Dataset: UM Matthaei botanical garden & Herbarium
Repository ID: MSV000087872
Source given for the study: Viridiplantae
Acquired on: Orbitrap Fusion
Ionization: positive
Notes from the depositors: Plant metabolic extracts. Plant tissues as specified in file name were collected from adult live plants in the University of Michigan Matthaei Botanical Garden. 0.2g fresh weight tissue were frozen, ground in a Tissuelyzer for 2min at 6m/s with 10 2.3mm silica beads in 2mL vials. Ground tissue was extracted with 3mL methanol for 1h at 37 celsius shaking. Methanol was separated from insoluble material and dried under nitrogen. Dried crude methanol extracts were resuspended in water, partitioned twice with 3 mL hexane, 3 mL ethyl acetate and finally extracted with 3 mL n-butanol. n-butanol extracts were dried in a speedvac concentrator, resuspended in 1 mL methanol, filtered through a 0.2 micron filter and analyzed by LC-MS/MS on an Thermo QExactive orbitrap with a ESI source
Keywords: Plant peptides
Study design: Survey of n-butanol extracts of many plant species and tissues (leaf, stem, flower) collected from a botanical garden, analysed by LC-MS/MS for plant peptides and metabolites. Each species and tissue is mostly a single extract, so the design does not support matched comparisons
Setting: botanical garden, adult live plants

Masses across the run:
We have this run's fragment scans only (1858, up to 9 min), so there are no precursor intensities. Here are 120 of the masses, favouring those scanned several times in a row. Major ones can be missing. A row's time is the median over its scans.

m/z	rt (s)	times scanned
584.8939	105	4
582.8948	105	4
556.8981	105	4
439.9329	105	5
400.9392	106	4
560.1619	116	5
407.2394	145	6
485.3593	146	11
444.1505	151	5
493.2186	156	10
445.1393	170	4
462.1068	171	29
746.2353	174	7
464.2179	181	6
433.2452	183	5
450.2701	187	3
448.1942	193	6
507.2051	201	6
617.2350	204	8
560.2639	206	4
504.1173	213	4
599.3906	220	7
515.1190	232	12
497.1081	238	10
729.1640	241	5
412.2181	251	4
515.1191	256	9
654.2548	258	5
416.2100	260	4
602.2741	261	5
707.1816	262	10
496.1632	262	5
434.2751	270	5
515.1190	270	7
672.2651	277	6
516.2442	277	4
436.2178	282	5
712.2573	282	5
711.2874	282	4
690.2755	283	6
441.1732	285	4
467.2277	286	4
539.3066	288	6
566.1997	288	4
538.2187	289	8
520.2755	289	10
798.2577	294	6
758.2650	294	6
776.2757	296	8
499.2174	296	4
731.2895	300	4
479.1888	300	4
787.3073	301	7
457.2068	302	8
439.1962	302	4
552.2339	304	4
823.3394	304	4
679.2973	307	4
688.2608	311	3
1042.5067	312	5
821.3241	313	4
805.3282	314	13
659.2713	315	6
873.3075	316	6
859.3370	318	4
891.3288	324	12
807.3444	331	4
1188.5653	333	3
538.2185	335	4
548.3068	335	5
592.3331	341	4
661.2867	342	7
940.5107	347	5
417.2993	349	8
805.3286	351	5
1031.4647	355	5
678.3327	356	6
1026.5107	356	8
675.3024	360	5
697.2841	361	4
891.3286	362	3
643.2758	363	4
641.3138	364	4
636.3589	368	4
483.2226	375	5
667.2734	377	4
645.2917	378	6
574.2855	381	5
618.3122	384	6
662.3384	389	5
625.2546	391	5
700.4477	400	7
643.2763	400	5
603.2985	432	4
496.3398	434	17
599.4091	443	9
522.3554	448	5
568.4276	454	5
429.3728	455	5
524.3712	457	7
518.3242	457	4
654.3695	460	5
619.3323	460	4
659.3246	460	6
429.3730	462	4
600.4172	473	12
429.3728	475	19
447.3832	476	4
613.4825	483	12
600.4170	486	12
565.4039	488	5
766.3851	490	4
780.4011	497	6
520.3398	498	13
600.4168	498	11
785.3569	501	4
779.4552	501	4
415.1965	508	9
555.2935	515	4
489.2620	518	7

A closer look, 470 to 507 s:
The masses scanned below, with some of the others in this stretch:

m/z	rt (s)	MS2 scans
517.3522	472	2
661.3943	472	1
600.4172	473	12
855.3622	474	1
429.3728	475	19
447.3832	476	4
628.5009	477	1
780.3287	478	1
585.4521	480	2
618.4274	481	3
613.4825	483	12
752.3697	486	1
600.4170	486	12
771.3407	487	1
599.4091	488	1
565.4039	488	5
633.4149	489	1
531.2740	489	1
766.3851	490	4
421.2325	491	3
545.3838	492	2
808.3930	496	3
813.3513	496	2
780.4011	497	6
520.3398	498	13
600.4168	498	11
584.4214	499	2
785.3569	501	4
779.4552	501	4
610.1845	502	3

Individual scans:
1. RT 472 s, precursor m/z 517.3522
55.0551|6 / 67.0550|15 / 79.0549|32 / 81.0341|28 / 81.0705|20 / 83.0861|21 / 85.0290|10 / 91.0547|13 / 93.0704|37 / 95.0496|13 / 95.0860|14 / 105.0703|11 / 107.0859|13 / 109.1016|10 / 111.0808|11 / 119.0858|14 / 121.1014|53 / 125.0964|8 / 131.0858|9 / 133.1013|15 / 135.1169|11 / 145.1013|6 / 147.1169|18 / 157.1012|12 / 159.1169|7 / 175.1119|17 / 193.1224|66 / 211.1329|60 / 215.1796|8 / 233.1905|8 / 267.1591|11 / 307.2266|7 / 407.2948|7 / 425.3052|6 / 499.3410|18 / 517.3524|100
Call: The ion is C31H49O6+.

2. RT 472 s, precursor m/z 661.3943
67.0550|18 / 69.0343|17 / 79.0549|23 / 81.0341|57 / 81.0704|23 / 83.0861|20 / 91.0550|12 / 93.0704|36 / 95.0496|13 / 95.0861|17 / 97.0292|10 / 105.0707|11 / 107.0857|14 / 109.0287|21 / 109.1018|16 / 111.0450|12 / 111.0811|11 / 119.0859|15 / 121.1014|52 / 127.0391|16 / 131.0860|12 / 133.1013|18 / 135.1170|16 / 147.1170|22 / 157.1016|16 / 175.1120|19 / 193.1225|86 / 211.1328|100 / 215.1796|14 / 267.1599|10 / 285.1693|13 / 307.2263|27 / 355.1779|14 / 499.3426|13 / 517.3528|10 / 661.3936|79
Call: The ion is C37H57O10+.

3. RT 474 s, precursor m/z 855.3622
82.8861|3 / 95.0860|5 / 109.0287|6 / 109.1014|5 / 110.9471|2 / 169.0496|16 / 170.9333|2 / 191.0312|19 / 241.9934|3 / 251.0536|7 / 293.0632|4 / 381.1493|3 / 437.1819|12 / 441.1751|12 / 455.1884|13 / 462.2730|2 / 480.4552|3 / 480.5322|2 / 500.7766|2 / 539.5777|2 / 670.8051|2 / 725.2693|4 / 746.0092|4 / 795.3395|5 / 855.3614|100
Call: Ion C39H60NaO19+, likely [M+Na]+ of C39H60O19; structure open.

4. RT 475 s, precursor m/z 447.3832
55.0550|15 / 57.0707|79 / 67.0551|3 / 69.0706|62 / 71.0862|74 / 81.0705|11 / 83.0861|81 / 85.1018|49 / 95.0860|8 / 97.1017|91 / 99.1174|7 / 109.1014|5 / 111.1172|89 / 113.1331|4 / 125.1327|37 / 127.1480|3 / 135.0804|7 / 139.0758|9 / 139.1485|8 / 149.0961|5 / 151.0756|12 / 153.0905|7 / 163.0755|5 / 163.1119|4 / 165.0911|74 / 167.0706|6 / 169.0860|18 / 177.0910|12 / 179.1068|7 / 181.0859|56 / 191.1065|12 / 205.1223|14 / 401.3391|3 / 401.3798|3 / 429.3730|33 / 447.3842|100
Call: The ion is C29H51O3+. Likely class: Prenol lipids.

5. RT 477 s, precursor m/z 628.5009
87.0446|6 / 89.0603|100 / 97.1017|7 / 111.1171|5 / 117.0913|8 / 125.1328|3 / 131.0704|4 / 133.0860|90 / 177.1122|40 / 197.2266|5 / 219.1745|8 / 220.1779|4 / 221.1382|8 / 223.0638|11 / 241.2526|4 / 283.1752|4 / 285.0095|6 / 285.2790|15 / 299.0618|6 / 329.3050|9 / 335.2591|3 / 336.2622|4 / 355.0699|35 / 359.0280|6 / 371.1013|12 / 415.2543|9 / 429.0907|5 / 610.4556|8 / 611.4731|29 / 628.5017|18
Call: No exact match. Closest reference: Polidocanol, CCCCCCCCCCCCOCCOCCOCCOCCOCCOCCOCCOCCOCCO ([M+NH4]+ 600.4681), shifted by +28.0313 (+C2H4). That gives C32H66O10 ([M+NH4]+). The link is tentative.

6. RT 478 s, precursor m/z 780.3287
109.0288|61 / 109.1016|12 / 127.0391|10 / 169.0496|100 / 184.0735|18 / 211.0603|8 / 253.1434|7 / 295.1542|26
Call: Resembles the [M+NH4]+ spectrum of Sucrose octaacetate (CC(=O)OCC1OC(OC2(COC(C)=O)OC(COC(C)=O)C(OC(C)=O)C2OC(C)=O)C(OC(C)=O)C(OC(C)=O)C1OC(C)=O, m/z 696.2346); the precursor differs by +C6H12. Ion C34H54NO19+, neutral C34H50O19. Treat the relationship as a lead only.

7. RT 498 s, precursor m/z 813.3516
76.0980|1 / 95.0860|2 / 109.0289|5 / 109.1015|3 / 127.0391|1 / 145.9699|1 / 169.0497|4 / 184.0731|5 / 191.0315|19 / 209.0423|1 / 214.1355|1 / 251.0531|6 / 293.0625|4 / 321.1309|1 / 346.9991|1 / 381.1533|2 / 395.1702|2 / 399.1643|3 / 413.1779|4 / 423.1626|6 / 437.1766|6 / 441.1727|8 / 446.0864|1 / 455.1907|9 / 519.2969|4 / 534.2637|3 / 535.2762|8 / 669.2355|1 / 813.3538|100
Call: Tentative composition C37H58NaO18+.

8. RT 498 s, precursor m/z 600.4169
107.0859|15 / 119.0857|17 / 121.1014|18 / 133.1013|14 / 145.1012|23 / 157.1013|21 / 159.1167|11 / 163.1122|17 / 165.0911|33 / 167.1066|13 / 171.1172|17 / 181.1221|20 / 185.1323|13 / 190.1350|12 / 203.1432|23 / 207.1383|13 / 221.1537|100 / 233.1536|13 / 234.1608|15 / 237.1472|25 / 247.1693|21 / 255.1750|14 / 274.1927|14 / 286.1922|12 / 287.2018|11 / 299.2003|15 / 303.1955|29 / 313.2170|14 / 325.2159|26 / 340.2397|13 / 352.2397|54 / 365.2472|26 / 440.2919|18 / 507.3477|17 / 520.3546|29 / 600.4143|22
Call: Small ions: 163.1122 C11H15O+, 157.1013 C12H13+, 145.1012 C11H13+, 121.1014 C9H13+, 119.0857 C9H11+. Formula: undetermined. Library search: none.

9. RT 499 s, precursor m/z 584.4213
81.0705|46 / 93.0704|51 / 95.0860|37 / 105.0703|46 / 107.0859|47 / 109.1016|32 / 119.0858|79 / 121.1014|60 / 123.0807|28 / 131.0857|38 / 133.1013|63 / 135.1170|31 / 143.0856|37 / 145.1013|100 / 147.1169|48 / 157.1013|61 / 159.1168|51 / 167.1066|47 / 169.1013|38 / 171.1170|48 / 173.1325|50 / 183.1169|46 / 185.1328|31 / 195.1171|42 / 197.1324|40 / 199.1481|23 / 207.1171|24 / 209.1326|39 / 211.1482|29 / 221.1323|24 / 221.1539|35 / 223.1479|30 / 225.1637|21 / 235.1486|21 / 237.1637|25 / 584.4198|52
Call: Small ions: 157.1013 C12H13+, 145.1013 C11H13+, 133.1013 C10H13+, 121.1014 C9H13+, 119.0858 C9H11+. Ranked ion formulas (unconfirmed): C38H54N3O2+, score 0.40. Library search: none.

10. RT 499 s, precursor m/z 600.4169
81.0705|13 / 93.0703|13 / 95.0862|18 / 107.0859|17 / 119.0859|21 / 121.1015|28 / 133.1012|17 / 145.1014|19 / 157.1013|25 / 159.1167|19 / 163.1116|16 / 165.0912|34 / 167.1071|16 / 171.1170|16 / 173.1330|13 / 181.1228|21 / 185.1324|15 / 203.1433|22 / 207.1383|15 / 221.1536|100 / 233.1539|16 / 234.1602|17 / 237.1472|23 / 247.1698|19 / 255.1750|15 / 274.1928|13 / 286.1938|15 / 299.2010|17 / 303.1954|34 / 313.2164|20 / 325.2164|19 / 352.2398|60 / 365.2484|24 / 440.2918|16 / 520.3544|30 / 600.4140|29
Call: Small ions: 159.1167 C12H15+, 157.1013 C12H13+, 145.1014 C11H13+, 121.1015 C9H13+, 119.0859 C9H11+. Formula: undetermined. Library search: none.

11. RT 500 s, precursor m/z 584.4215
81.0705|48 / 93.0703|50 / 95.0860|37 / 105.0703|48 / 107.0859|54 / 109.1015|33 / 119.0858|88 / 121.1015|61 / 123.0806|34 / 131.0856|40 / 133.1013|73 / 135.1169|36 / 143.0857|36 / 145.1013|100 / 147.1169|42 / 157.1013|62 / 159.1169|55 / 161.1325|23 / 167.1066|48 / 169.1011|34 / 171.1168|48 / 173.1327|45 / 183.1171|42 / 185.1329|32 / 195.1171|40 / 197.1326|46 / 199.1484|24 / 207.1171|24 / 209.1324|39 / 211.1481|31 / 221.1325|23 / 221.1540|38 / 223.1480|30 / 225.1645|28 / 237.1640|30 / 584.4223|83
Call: Small ions: 157.1013 C12H13+, 145.1013 C11H13+, 133.1013 C10H13+, 121.1015 C9H13+, 119.0858 C9H11+. Ranked ion formulas (unconfirmed): C38H54N3O2+, score 0.43. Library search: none.

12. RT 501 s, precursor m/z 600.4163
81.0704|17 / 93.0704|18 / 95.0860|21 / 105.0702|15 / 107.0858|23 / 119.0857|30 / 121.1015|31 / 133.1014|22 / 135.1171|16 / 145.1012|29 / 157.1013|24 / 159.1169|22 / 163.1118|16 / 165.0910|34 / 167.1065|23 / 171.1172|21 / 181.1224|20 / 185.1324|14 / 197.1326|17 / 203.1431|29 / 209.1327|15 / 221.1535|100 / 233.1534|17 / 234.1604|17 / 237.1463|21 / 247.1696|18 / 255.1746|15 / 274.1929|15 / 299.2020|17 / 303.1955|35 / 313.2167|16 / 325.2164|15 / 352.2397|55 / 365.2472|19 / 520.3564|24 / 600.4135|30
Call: Small ions: 157.1013 C12H13+, 145.1012 C11H13+, 121.1015 C9H13+, 119.0857 C9H11+, 107.0858 C8H11+. Formula: undetermined. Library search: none.

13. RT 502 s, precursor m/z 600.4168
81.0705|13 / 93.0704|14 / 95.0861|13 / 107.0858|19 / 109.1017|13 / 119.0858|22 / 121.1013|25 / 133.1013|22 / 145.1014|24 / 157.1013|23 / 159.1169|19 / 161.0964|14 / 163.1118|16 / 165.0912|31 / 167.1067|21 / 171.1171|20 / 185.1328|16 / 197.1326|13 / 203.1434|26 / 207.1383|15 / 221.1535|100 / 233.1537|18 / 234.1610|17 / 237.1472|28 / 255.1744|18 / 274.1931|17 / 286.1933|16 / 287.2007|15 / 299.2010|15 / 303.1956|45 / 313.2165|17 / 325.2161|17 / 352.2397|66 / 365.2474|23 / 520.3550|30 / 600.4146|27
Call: Small ions: 157.1013 C12H13+, 145.1014 C11H13+, 133.1013 C10H13+, 121.1013 C9H13+, 119.0858 C9H11+. Formula: undetermined. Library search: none.

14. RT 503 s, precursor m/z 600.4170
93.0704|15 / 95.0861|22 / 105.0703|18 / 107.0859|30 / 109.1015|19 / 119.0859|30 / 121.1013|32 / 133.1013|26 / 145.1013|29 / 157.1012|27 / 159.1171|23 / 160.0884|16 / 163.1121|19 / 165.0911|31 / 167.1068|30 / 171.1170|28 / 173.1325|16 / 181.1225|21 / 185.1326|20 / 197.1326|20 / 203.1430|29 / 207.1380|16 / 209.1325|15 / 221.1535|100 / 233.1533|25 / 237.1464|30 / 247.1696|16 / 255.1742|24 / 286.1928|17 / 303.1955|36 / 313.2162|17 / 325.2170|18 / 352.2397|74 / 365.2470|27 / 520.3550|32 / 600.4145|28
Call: Small ions: 171.1170 C13H15+, 145.1013 C11H13+, 121.1013 C9H13+, 119.0859 C9H11+, 107.0859 C8H11+. Ranked ion formulas (unconfirmed): C36H59NO4P+, score 0.12. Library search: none.

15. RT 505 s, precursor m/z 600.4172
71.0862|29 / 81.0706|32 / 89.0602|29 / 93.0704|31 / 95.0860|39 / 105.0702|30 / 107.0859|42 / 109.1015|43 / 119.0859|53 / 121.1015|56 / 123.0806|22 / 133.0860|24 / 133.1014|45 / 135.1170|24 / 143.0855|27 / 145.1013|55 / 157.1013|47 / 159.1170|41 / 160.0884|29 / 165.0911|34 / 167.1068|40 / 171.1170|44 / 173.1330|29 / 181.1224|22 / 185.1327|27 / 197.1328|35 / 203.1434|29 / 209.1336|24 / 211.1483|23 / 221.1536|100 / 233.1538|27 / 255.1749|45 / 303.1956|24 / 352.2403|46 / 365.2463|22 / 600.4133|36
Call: Small ions: 157.1013 C12H13+, 145.1013 C11H13+, 133.1014 C10H13+, 121.1015 C9H13+, 119.0859 C9H11+. Formula: undetermined. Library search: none.

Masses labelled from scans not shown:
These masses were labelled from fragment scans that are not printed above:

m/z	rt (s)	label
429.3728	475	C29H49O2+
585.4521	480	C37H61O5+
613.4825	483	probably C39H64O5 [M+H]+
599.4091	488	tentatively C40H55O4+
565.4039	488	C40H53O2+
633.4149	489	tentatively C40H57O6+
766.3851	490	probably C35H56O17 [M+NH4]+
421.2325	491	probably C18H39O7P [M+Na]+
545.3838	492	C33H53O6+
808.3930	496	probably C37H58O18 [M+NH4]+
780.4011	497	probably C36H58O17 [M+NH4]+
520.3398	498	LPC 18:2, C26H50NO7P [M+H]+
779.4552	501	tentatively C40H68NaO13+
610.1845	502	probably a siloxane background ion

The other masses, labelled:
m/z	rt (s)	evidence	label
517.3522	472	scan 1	C31H49O6+
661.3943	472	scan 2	C37H57O10+
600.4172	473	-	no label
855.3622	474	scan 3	probably C39H60O19 [M+Na]+
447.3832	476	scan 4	C29H51O3+
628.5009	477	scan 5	probably C32H66O10 [M+NH4]+
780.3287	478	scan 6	probably C34H50O19 [M+NH4]+
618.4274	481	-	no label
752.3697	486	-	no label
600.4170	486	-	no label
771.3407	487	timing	probably [M+Na]+ of the molecule that gives 766.3851 (C35H56O17)
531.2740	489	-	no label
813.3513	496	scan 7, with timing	probably [M+Na]+ of the molecule that gives 808.3930 (C37H58O18)
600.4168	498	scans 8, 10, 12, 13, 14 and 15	no label
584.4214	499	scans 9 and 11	no label
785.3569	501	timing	probably [M+Na]+ of the molecule that gives 780.4011 (C36H58O17)

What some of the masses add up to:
- At 490 s, 2 masses probably come from one molecule, C35H56O17: 766.3851 [M+NH4]+ and 771.3407 [M+Na]+.
- At 496 s, 2 masses probably come from one molecule, C37H58O18: 808.3930 [M+NH4]+ and 813.3513 [M+Na]+.
- At 497 s, 2 masses probably come from one molecule, C36H58O17: 780.4011 [M+NH4]+ and 785.3569 [M+Na]+.